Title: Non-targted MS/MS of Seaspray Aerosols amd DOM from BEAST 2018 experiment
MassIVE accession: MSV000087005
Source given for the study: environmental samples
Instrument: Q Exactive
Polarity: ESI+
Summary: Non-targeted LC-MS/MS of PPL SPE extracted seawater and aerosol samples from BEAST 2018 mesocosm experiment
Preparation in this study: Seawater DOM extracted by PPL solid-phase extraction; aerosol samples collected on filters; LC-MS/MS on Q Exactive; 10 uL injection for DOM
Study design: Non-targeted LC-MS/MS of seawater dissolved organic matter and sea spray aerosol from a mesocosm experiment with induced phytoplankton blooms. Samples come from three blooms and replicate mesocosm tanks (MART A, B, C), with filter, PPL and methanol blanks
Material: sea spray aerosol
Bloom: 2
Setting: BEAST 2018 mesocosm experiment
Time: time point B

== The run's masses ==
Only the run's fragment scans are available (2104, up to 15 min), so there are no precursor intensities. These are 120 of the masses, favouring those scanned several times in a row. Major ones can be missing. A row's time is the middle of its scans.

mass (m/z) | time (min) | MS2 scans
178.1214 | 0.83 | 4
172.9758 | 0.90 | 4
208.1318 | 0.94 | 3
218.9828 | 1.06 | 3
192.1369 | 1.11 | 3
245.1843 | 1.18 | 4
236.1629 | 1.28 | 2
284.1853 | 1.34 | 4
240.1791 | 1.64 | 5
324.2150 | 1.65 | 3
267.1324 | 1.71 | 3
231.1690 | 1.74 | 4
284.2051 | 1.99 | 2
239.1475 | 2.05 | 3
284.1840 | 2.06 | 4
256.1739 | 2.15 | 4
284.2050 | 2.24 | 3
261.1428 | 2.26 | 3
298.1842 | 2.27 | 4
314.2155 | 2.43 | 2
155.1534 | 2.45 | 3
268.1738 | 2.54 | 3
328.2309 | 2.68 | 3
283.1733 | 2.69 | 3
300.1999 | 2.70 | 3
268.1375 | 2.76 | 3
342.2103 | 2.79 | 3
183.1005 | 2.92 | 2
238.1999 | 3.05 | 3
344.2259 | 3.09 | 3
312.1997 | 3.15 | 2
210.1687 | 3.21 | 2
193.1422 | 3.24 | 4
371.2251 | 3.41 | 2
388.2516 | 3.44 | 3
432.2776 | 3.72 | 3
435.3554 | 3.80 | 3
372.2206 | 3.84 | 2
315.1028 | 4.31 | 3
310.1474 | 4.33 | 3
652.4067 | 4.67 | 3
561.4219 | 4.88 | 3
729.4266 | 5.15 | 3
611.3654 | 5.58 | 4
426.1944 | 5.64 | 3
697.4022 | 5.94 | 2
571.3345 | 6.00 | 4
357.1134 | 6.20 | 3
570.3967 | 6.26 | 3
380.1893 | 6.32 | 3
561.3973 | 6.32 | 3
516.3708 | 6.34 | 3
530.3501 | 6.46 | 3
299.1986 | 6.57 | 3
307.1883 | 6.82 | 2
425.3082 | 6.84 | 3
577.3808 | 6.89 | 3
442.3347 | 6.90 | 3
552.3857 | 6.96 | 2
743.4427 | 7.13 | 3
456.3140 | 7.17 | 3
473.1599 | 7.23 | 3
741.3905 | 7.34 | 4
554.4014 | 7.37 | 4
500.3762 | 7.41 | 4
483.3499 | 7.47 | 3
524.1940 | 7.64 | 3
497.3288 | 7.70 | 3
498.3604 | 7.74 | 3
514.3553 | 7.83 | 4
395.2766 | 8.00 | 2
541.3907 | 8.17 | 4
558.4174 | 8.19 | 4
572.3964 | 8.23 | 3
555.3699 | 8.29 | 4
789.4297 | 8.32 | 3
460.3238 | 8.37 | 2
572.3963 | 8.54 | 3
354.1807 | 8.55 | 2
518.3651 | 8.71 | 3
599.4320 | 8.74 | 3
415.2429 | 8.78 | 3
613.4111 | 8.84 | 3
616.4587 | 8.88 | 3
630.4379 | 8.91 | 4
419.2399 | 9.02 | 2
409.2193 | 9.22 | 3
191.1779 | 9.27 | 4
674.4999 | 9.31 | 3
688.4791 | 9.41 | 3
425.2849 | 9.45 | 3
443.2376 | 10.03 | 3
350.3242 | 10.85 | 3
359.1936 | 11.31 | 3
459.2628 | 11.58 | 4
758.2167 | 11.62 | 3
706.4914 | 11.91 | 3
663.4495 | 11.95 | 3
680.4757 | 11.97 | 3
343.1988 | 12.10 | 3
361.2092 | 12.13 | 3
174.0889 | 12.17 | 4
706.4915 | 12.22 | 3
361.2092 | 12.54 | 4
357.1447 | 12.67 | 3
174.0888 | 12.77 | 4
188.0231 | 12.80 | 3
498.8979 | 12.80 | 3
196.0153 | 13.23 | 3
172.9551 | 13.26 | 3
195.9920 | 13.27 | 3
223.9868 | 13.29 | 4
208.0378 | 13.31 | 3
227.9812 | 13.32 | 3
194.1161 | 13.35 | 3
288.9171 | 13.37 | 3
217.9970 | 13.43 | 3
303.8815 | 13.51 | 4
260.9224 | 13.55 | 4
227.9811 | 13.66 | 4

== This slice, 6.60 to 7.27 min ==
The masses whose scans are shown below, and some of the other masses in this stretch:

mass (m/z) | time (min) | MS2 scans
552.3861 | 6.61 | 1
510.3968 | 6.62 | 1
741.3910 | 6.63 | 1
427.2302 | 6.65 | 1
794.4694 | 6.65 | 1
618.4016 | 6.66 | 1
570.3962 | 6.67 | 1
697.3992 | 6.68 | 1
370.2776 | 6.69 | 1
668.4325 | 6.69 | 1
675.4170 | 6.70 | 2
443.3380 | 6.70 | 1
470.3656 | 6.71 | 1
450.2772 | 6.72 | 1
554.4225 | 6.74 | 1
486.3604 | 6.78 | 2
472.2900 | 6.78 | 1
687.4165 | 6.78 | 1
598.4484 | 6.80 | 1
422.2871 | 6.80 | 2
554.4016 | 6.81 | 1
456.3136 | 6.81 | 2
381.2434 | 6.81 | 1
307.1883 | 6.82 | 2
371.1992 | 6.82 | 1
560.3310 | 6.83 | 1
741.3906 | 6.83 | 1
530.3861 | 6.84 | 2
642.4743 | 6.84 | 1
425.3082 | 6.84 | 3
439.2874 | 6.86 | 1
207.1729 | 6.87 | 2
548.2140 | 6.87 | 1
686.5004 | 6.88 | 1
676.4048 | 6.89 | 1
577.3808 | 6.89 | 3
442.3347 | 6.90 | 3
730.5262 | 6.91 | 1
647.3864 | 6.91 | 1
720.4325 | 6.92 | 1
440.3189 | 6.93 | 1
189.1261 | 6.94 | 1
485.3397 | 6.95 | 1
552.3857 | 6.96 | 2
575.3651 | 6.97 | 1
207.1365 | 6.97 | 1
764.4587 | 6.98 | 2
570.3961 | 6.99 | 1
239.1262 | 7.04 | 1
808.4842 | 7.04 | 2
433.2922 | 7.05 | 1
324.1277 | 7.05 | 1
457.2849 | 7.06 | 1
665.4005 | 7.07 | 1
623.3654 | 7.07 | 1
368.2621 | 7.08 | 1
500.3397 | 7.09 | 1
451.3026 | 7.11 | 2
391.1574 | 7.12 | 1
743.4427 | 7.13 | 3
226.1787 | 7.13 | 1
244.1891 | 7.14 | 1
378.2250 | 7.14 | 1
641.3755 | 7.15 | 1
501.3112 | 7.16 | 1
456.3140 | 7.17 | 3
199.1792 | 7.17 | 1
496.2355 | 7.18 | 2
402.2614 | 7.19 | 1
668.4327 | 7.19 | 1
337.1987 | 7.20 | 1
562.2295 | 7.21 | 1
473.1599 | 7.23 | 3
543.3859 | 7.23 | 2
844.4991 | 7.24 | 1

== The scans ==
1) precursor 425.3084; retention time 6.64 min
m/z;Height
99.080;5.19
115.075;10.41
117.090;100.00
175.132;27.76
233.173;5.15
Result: [M+H]+ of C21H44O8; best candidate, uncertain: PPG (7), CC(O)COC(C)COC(C)COC(C)COC(C)COC(C)COC(C)CO. Class: Organooxygen compounds.
Peak formulas, by exact mass: 99.080 = C6H11O+; 115.075 = C6H11O2+; 117.090 = C6H13O2+; 175.132 = C9H19O3+; 233.173 = C12H25O4+
Possible structures for C21H44O8 [M+H]+ (probability): PPG (7), CC(O)COC(C)COC(C)COC(C)COC(C)COC(C)COC(C)CO 0.66; CC(O)COCC(C)OCC(C)OCC(C)OCC(C)OCC(C)OCC(C)O 0.07; OCCCOCCCOCCCOCCCOCCCOCCCOCCCO 0.06; none of these 0.21

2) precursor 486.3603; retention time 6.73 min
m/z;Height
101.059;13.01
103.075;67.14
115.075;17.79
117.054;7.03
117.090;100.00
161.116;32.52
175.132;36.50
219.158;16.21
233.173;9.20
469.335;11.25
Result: Likely formula C23H48O9 ([M+NH4]+, ion C23H52NO9+).
Peak formulas, by exact mass: 101.059 = C5H9O2+; 103.075 = C5H11O2+; 115.075 = C6H11O2+; 117.054 = C5H9O3+; 117.090 = C6H13O2+; 161.116 = C8H17O3+; 175.132 = C9H19O3+; 219.158 = C11H23O4+; 233.173 = C12H25O4+; 469.335 = C23H49O9+ loss of NH3

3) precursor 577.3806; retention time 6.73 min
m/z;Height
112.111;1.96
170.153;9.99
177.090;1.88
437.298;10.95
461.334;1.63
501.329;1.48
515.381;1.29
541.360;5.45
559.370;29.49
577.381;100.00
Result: Best ion formula, uncertain: C32H53N2O7+.
Peak formulas, by exact mass: 112.111 = C7H14N+; 170.153 = C10H20NO+; 177.090 = C11H13O2+; 437.298 = C24H41N2O5+; 461.334 = C27H45N2O4+; 501.329 = C29H45N2O5+ loss of C3H8O2; 515.381 = C31H51N2O4+ loss of CH2O3; 541.360 = C32H49N2O5+ loss of 2 H2O; 559.370 = C32H51N2O6+ loss of H2O; 577.381 = C32H53N2O7+ (precursor)

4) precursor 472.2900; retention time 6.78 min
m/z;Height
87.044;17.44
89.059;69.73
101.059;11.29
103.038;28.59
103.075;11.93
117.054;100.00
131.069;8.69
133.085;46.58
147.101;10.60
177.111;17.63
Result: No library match. No confident formula. Low-mass fragments fit 147.101 C7H15O3+, 133.085 C6H13O3+, 131.069 C6H11O3+, 117.054 C5H9O3+, 103.075 C5H11O2+, 103.038 C4H7O3+, 101.059 C5H9O2+, 89.059 C4H9O2+, 87.044 C4H7O2+. Often a marker: 133.085 (polyethylene glycol unit), 89.059 (polyethylene glycol unit); isomers are possible.

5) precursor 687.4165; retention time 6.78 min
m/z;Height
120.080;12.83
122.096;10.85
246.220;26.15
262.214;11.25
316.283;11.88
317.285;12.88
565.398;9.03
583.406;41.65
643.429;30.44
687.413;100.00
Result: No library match. Candidate ion formulas, none certain: C38H59N2O9+ 0.23. Low-mass fragments fit 122.096 C8H12N+, 120.080 C8H10N+. Often a marker: 120.080 (phenylalanine immonium); isomers are possible.

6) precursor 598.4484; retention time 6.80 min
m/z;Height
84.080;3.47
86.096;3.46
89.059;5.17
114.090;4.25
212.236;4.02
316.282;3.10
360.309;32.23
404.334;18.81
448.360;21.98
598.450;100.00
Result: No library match. Candidate ion formulas, none certain: C30H64NO10+ 0.51. Assuming C30H64NO10+: fragment formulas: 448.360 C24H50NO6+, 404.334 C22H46NO5+, 360.309 C20H42NO4+, 316.282 C18H38NO3+, 212.236 C14H30N+, 89.059 C4H9O2+.

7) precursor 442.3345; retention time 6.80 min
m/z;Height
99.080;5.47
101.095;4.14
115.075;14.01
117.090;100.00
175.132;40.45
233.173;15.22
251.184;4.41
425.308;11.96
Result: Comes out with scan 1, and the two masses fit one molecule, C21H44O8, as [M+H]+ there and [M+NH4]+ here. Likely PPG (7), CC(O)COC(C)COC(C)COC(C)COC(C)COC(C)COC(C)CO (C21H44O8, [M+NH4]+).
Peak formulas, by exact mass: 99.080 = C6H11O+; 101.095 = C6H13O+; 115.075 = C6H11O2+; 117.090 = C6H13O2+; 175.132 = C9H19O3+; 233.173 = C12H25O4+; 251.184 = C12H27O5+; 425.308 = C21H45O8+ loss of NH3
Possible structures for C21H44O8 [M+NH4]+ (probability): PPG (7), CC(O)COC(C)COC(C)COC(C)COC(C)COC(C)COC(C)CO 0.76; CC(O)COCC(C)OCC(C)OCC(C)OCC(C)OCC(C)OCC(C)O 0.04; none of these 0.20

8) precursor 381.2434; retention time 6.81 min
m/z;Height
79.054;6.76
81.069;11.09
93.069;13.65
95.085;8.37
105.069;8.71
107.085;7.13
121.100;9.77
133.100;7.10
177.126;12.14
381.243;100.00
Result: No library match. Candidate ion formulas, none certain: C22H37O3S+ 0.52. Assuming C22H37O3S+: fragment formulas: 177.126 C12H17O+, 133.100 C10H13+, 121.100 C9H13+, 107.085 C8H11+, 105.069 C8H9+, 95.085 C7H11+, 93.069 C7H9+, 81.069 C6H9+, 79.054 C6H7+.

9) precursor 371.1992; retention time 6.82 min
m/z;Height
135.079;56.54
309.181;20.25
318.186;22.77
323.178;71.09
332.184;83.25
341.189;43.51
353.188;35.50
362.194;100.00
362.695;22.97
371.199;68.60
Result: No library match. No confident formula. Precursor loses H2O to 353.188, CH2O to 341.189. Low-mass fragments fit 135.079 C9H11O+.

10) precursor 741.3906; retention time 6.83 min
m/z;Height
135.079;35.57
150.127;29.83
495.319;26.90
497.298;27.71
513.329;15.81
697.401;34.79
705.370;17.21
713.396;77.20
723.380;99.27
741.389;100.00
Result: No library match. Candidate ion formulas, none certain: C40H57N2O11+ 0.77; C32H61N4O13S+ 0.19. Top candidate: [M+H]+ of C40H56N2O11. Assuming C40H57N2O11+: assigned ions: 723.380 C40H55N2O10+, 713.396 C39H57N2O10+, 705.370 C40H53N2O9+, 697.401 C39H57N2O9+, 513.329 C30H45N2O5+, 497.298 C29H41N2O5+, 495.319 C30H43N2O4+, 150.127 C10H16N+, 135.079 C9H11O+. Precursor loses H2O to 723.380, CO to 713.396, 2 H2O to 705.370, CO2 to 697.401.

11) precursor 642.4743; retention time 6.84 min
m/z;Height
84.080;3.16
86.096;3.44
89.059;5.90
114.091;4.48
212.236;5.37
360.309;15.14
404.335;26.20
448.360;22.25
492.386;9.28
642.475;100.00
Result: Best ion formula, uncertain: C32H68NO11+.
Peak formulas, by exact mass: 84.080 = C5H10N+; 86.096 = C5H12N+; 89.059 = C4H9O2+; 114.091 = C6H12NO+; 212.236 = C14H30N+; 360.309 = C20H42NO4+; 404.335 = C22H46NO5+; 448.360 = C24H50NO6+; 492.386 = C26H54NO7+; 642.475 = C32H68NO11+ (precursor)

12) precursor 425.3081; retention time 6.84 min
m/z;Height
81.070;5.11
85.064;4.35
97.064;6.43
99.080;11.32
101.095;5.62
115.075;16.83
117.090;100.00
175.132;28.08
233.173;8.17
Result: Appears at about the same time as scan 7, and the two masses fit one molecule, C21H44O8, as [M+NH4]+ there and [M+H]+ here. [M+H]+ of C21H44O8; probably PPG (7), CC(O)COC(C)COC(C)COC(C)COC(C)COC(C)COC(C)CO or a near isomer. Class: Organooxygen compounds.
Peak formulas, by exact mass: 81.070 = C6H9+; 85.064 = C5H9O+; 97.064 = C6H9O+; 99.080 = C6H11O+; 101.095 = C6H13O+; 115.075 = C6H11O2+; 117.090 = C6H13O2+; 175.132 = C9H19O3+; 233.173 = C12H25O4+
Possible structures for C21H44O8 [M+H]+ (probability): PPG (7), CC(O)COC(C)COC(C)COC(C)COC(C)COC(C)COC(C)CO 0.33; OCCCOCCCOCCCOCCCOCCCOCCCOCCCO 0.05; CC(O)COCC(C)OCC(C)OCC(C)OCC(C)OCC(C)OCC(C)O 0.04; none of these 0.58

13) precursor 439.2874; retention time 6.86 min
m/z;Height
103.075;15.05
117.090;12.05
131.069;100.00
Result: Likely formula C21H42O9 ([M+H]+, ion C21H43O9+).
Peak formulas, by exact mass: 103.075 = C5H11O2+; 117.090 = C6H13O2+; 131.069 = C6H11O3+
Possible structures for C21H42O9 [M+H]+ (probability): CC(O)COC(C)COC(C)COC(C)COC(C)COC(C)COC(C)C(=O)O (in silico) 0.15; CC(O)COC(C)COC(C)COC(C)COC(C)COC(C)COCCC(=O)O 0.09; none of these 0.76

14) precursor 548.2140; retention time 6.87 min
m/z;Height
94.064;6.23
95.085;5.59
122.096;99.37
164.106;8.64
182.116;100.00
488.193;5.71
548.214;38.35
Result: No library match. Candidate ion formulas, none certain: C20H38NO16+ 0.48; C24H40NO9P2+ 0.31; C33H30N3O5+ 0.17. Low-mass fragments fit 164.106 C10H14NO+, 122.096 C8H12N+, 95.085 C7H11+, 94.064 C6H8N+.

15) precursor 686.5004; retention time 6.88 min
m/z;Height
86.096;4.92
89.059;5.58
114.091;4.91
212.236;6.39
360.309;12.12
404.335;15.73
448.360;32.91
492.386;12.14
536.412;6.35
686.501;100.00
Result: Best ion formula, uncertain: C34H72NO12+.
Peak formulas, by exact mass: 86.096 = C5H12N+; 89.059 = C4H9O2+; 114.091 = C6H12NO+; 212.236 = C14H30N+; 360.309 = C20H42NO4+; 404.335 = C22H46NO5+; 448.360 = C24H50NO6+; 492.386 = C26H54NO7+; 536.412 = C28H58NO8+; 686.501 = C34H72NO12+ (precursor)
Possible structures for C34H71NO12 [M+H]+ (probability): CCCCCCCCCCN(CCOCCOCCOCCOCCOCCO)CCOCCOCCOCCOCCOCCO (in silico) 0.13; none of these 0.87

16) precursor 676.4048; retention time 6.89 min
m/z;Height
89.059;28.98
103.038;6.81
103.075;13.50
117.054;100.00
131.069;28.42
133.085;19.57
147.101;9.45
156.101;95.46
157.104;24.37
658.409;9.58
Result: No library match. No confident formula. Low-mass fragments fit 156.101 C8H14NO2+, 147.101 C7H15O3+, 133.085 C6H13O3+, 131.069 C6H11O3+, 117.054 C5H9O3+, 103.075 C5H11O2+, 103.038 C4H7O3+, 89.059 C4H9O2+. Often a marker: 133.085 (polyethylene glycol unit), 89.059 (polyethylene glycol unit); isomers are possible.

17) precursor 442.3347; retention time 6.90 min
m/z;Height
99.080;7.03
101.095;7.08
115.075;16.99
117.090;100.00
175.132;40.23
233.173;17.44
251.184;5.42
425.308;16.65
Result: This mass peaks at the same time as that of scan 1, and together they fit one molecule, C21H44O8, as [M+H]+ there and [M+NH4]+ here. Likely PPG (7), CC(O)COC(C)COC(C)COC(C)COC(C)COC(C)COC(C)CO (C21H44O8, [M+NH4]+).
Peak formulas, by exact mass: 99.080 = C6H11O+; 101.095 = C6H13O+; 115.075 = C6H11O2+; 117.090 = C6H13O2+; 175.132 = C9H19O3+; 233.173 = C12H25O4+; 251.184 = C12H27O5+; 425.308 = C21H45O8+ loss of NH3
Possible structures for C21H44O8 [M+NH4]+ (probability): PPG (7), CC(O)COC(C)COC(C)COC(C)COC(C)COC(C)COC(C)CO 0.76; CC(O)COCC(C)OCC(C)OCC(C)OCC(C)OCC(C)OCC(C)O 0.04; none of these 0.20

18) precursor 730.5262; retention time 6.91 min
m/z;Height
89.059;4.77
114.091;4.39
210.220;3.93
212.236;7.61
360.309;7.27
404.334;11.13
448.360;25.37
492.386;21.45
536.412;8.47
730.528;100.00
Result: Best ion formula, uncertain: C36H76NO13+.
Peak formulas, by exact mass: 89.059 = C4H9O2+; 114.091 = C6H12NO+; 210.220 = C14H28N+; 212.236 = C14H30N+; 360.309 = C20H42NO4+; 404.334 = C22H46NO5+; 448.360 = C24H50NO6+; 492.386 = C26H54NO7+; 536.412 = C28H58NO8+; 730.528 = C36H76NO13+ (precursor)

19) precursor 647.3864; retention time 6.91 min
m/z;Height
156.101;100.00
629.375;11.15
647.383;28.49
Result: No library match. Candidate ion formulas, none certain: C35H55N2O9+ 0.79. Top candidate: [M+H]+ of C35H54N2O9. Assuming C35H55N2O9+: fragments: 629.375 C35H53N2O8+, 156.101 C8H14NO2+. Precursor loses H2O to 629.375.

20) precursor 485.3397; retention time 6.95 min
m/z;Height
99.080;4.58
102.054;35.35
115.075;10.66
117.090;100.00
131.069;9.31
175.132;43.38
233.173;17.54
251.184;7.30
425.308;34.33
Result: Best ion formula, uncertain: C22H49N2O9+.
Peak formulas, by exact mass: 99.080 = C6H11O+; 102.054 = C4H8NO2+; 115.075 = C6H11O2+; 117.090 = C6H13O2+; 131.069 = C6H11O3+; 175.132 = C9H19O3+; 233.173 = C12H25O4+; 251.184 = C12H27O5+; 425.308 = C21H45O8+ loss of CH4N2O

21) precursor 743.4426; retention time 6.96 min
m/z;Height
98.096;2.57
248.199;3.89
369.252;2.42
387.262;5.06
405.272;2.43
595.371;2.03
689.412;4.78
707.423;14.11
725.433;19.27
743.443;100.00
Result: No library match. Candidate ion formulas, none certain: C41H63N2O10+ 0.68. Top candidate: [M+H]+ of C41H62N2O10. Assuming C41H63N2O10+: fragment formulas: 725.433 C41H61N2O9+, 707.423 C41H59N2O8+, 689.412 C41H57N2O7+, 595.371 C35H51N2O6+, 405.272 C23H37N2O4+, 387.262 C23H35N2O3+, 369.252 C23H33N2O2+, 248.199 C16H26NO+, 98.096 C6H12N+. Precursor loses H2O to 725.433, 2 H2O to 707.423, 3 H2O to 689.412.

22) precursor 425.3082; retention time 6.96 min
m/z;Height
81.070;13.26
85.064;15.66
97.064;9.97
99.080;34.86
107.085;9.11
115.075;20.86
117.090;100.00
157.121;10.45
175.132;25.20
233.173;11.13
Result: Comes out with scan 7, and together they fit one molecule, C21H44O8, as [M+NH4]+ there and [M+H]+ here. [M+H]+ of C21H44O8; probably PPG (7), CC(O)COC(C)COC(C)COC(C)COC(C)COC(C)COC(C)CO or a near isomer.
Peak formulas, by exact mass: 81.070 = C6H9+; 85.064 = C5H9O+; 97.064 = C6H9O+; 99.080 = C6H11O+; 107.085 = C8H11+; 115.075 = C6H11O2+; 117.090 = C6H13O2+; 157.121 = C9H17O2+; 175.132 = C9H19O3+; 233.173 = C12H25O4+
Possible structures for C21H44O8 [M+H]+ (probability): PPG (7), CC(O)COC(C)COC(C)COC(C)COC(C)COC(C)COC(C)CO 0.30; CC(O)COCC(C)OCC(C)OCC(C)OCC(C)OCC(C)OCC(C)O 0.05; OCCCOCCCOCCCOCCCOCCCOCCCOCCCO 0.04; none of these 0.61

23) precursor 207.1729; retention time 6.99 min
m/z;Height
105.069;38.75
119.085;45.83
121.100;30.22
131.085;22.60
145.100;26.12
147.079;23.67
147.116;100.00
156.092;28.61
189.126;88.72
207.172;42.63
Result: Likely formula C14H22O ([M+H]+, ion C14H23O+).
Peak formulas, by exact mass: 105.069 = C8H9+; 119.085 = C9H11+ loss of C5H12O; 121.100 = C9H13+ loss of C5H10O; 145.100 = C11H13+; 147.116 = C11H15+ loss of C3H8O; 207.172 = C14H23O+ (precursor)

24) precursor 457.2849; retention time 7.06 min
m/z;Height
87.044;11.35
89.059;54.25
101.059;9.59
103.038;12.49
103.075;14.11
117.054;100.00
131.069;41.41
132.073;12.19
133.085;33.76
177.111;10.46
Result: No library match. No confident formula. Low-mass fragments fit 133.085 C6H13O3+, 131.069 C6H11O3+, 117.054 C5H9O3+, 103.075 C5H11O2+, 103.038 C4H7O3+, 101.059 C5H9O2+, 89.059 C4H9O2+, 87.044 C4H7O2+. Often a marker: 133.085 (polyethylene glycol unit), 89.059 (polyethylene glycol unit); isomers are possible.

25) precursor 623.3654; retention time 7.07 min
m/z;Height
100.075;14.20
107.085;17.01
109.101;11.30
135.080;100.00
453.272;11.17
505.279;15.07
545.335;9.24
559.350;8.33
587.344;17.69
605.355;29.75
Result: Best ion formula, uncertain: C36H51N2O7+.
Peak formulas, by exact mass: 100.075 = C5H10NO+; 107.085 = C8H11+; 109.101 = C8H13+; 135.080 = C9H11O+; 453.272 = C27H37N2O4+; 505.279 = C31H39NO5+•; 545.335 = C34H45N2O4+ loss of C2H6O3; 559.350 = C35H47N2O4+ loss of CH2O2 + H2O; 587.344 = C36H47N2O5+ loss of 2 H2O; 605.355 = C36H49N2O6+ loss of H2O

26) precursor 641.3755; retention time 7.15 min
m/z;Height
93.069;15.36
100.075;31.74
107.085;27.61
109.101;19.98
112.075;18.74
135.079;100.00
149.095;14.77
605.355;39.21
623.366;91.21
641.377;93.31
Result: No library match. Candidate ion formulas, none certain: C36H53N2O8+ 0.83. Top candidate: [M+H]+ of C36H52N2O8. Assuming C36H53N2O8+: fragment formulas: 623.366 C36H51N2O7+, 605.355 C36H49N2O6+, 149.095 C10H13O+, 135.079 C9H11O+, 112.075 C6H10NO+, 109.101 C8H13+, 107.085 C8H11+, 100.075 C5H10NO+, 93.069 C7H9+. Precursor loses H2O to 623.366, 2 H2O to 605.355.

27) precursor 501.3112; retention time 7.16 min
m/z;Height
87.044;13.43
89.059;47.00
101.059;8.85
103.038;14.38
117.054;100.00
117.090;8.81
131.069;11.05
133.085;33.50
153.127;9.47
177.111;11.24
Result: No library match. No confident formula. Low-mass fragments fit 153.127 C10H17O+, 133.085 C6H13O3+, 131.069 C6H11O3+, 117.090 C6H13O2+, 117.054 C5H9O3+, 103.038 C4H7O3+, 101.059 C5H9O2+, 89.059 C4H9O2+, 87.044 C4H7O2+. Often a marker: 133.085 (polyethylene glycol unit), 89.059 (polyethylene glycol unit); isomers are possible.

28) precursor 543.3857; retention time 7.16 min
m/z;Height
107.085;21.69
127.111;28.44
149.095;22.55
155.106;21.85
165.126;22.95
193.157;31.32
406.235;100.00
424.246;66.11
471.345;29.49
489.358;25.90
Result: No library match. No confident formula. Low-mass fragments fit 165.126 C11H17O+, 155.106 C9H15O2+, 149.095 C10H13O+, 127.111 C8H15O+, 107.085 C8H11+.

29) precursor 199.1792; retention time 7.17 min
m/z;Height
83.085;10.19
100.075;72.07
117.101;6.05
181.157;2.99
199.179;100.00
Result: Likely formula C11H22N2O ([M+H]+, ion C11H23N2O+).
Peak formulas, by exact mass: 83.085 = C6H11+; 100.075 = C5H10NO+ loss of C6H13N; 117.101 = C5H13N2O+ loss of C6H10; 199.179 = C11H23N2O+ (precursor)

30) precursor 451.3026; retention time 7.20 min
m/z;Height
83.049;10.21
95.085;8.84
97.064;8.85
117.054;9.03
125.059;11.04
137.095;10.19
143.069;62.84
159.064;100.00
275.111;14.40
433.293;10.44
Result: Ion formula C26H43O6+; adduct and structure open. A better scan would help confirm this.
Peak formulas, by exact mass: 83.049 = C5H7O+; 95.085 = C7H11+; 97.064 = C6H9O+; 117.054 = C5H9O3+; 125.059 = C7H9O2+; 137.095 = C9H13O+; 143.069 = C7H11O3+; 159.064 = C7H11O4+; 433.293 = C26H41O5+ loss of H2O

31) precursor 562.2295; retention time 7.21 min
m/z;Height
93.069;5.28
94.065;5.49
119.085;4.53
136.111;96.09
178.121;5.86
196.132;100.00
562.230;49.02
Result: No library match. Candidate ion formulas, none certain: C21H40NO16+ 0.48; C34H32N3O5+ 0.13. Low-mass fragments fit 136.111 C9H14N+, 94.065 C6H8N+, 93.069 C7H9+.

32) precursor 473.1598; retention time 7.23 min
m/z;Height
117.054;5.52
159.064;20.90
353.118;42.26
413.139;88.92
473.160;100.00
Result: [M+Na]+ of C19H30O12; a weak lead is CC(=O)OCC(COC(C)=O)OCC(COC(COC(C)=O)COC(C)=O)OC(C)=O or something close to it.
Peak formulas, by exact mass: 117.054 = C5H9O3+; 159.064 = C7H11O4+; 353.118 = C15H22NaO8+; 413.139 = C17H26NaO10+ loss of C2H4O2; 473.160 = C19H30NaO12+ (precursor)
Possible structures for C19H30O12 [M+Na]+ (probability): CC(=O)OCC(COC(C)=O)OCC(COC(COC(C)=O)COC(C)=O)OC(C)=O 0.23; CC(=O)OCC(COCC(COC(C)=O)OC(COC(C)=O)COC(C)=O)OC(C)=O 0.12; CC(=O)OCC(COCC(COCC(COC(C)=O)OC(C)=O)OC(C)=O)OC(C)=O (in silico) 0.03; CC(=O)OCC(COCC(COC(C)=O)OC(C)=O)OCC(COC(C)=O)OC(C)=O (in silico) 0.03; none of these 0.59

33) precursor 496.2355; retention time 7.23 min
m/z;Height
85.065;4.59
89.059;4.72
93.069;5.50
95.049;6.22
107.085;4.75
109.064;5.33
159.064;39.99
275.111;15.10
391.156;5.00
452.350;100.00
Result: Likely formula C21H34O12 ([M+NH4]+, ion C21H38NO12+).

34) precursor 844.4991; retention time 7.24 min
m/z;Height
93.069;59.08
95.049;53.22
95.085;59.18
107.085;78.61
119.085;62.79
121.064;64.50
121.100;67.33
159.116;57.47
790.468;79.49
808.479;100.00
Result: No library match. No confident formula. Precursor loses 2 H2O to 808.479, 3 H2O to 790.468. Low-mass fragments fit 159.116 C12H15+, 121.100 C9H13+, 121.064 C8H9O+, 119.085 C9H11+, 107.085 C8H11+, 95.085 C7H11+, 95.049 C6H7O+, 93.069 C7H9+.

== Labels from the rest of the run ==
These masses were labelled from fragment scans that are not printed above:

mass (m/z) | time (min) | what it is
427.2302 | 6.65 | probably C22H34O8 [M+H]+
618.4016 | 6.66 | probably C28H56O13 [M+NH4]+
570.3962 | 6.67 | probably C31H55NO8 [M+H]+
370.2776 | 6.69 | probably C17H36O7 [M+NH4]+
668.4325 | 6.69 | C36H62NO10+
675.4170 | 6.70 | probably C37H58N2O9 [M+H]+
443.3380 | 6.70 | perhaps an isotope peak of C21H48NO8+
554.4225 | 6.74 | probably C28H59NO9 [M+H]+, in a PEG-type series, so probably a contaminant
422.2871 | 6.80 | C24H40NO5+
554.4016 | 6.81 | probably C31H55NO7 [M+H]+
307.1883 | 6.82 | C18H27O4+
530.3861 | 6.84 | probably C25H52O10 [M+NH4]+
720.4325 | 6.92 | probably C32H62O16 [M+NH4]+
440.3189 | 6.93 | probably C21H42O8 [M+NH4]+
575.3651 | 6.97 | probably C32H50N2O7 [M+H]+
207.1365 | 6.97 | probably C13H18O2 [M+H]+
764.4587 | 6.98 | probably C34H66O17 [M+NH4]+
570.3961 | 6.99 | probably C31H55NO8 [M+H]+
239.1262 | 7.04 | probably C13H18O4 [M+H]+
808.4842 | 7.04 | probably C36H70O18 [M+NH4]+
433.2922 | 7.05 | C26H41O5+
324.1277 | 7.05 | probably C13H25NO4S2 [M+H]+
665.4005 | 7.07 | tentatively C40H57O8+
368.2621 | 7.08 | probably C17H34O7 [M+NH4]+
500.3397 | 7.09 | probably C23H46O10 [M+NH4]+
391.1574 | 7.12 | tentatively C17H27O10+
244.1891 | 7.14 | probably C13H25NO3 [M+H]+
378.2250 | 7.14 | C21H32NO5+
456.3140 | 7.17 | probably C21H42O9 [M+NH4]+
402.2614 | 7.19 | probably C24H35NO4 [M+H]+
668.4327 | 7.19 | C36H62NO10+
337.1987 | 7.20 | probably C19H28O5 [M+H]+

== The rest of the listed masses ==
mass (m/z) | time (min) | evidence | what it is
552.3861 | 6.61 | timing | probably [M+H-H2O]+ of the molecule that gives 570.3962 (C31H55NO8)
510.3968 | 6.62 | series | likely a PEG-type polymer or detergent, one of a series 44.026 Da apart in neutral mass
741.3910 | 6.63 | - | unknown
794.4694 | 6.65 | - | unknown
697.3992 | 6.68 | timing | probably [M+Na]+ of the molecule that gives 675.4170 (C37H58N2O9)
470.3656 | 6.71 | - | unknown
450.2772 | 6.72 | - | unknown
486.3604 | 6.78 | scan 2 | probably C23H48O9 [M+NH4]+
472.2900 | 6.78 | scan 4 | unknown
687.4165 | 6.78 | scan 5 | unknown
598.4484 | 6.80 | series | likely a PEG-type polymer or detergent, one of a series 44.026 Da apart in neutral mass
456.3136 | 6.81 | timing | probably [M+NH4]+ of the molecule that gives 439.2874 (C21H42O9)
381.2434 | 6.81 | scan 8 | unknown
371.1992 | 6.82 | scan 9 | unknown
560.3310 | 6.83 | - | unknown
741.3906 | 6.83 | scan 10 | unknown
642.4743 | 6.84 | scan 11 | tentatively C32H68NO11+, in a PEG-type series, so probably a contaminant
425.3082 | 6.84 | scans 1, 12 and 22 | likely PPG (7) or an isomer, C21H44O8 [M+H]+, usually a lab contaminant
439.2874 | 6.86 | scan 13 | probably C21H42O9 [M+H]+
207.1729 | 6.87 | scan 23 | probably C14H22O [M+H]+
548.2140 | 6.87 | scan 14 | unknown
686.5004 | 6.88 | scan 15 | tentatively C34H72NO12+, in a PEG-type series, so probably a contaminant
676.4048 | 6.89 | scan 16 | unknown
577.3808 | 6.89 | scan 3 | tentatively C32H53N2O7+
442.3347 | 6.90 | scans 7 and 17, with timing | probably [M+NH4]+ of the molecule that gives 425.3082 (likely PPG (7) or an isomer), usually a lab contaminant
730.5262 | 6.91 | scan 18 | tentatively C36H76NO13+, in a PEG-type series, so probably a contaminant
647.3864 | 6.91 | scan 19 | unknown
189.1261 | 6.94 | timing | probably [M+H-H2O]+ of the molecule that gives 207.1365 (C13H18O2)
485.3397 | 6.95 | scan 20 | tentatively C22H49N2O9+
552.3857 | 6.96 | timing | probably [M+H-H2O]+ of the molecule that gives 570.3961 (C31H55NO8)
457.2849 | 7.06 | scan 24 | unknown
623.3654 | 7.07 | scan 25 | tentatively C36H51N2O7+
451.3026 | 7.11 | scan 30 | probably C26H43O6+
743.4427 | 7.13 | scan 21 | unknown
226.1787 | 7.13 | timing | probably [M+H-H2O]+ of the molecule that gives 244.1891 (C13H25NO3)
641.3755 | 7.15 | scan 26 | unknown
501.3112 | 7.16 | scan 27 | unknown
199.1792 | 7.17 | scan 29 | probably C11H22N2O [M+H]+
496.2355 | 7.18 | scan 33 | probably C21H34O12 [M+NH4]+
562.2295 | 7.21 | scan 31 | unknown
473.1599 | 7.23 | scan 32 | tentatively CC(=O)OCC(COC(C)=O)OCC(COC(COC(C)=O)COC(C)=O)OC(C)=O or an isomer, C19H30O12 [M+Na]+, usually a lab contaminant
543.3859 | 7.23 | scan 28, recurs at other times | unknown (perhaps background, or a peak's tail)
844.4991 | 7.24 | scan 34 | unknown

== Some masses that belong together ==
- At 6.67 min, 2 masses probably come from one molecule, C31H55NO8: 570.3962 [M+H]+ and 552.3861 [M+H-H2O]+.
- At 6.70 min, 2 masses probably come from one molecule, C37H58N2O9: 675.4170 [M+H]+ and 697.3992 [M+Na]+.
- At 6.84 min, 2 masses probably come from one molecule, likely PPG (7) or an isomer (C21H44O8), usually a lab contaminant: 425.3082 [M+H]+ and 442.3347 [M+NH4]+.
- At 6.86 min, 2 masses probably come from one molecule, C21H42O9: 439.2874 [M+H]+ and 456.3136 [M+NH4]+.
- At 6.97 min, 2 masses probably come from one molecule, C13H18O2: 207.1365 [M+H]+ and 189.1261 [M+H-H2O]+.
- At 6.99 min, 2 masses probably come from one molecule, C31H55NO8: 570.3961 [M+H]+ and 552.3857 [M+H-H2O]+.
- At 7.14 min, 2 masses probably come from one molecule, C13H25NO3: 244.1891 [M+H]+ and 226.1787 [M+H-H2O]+.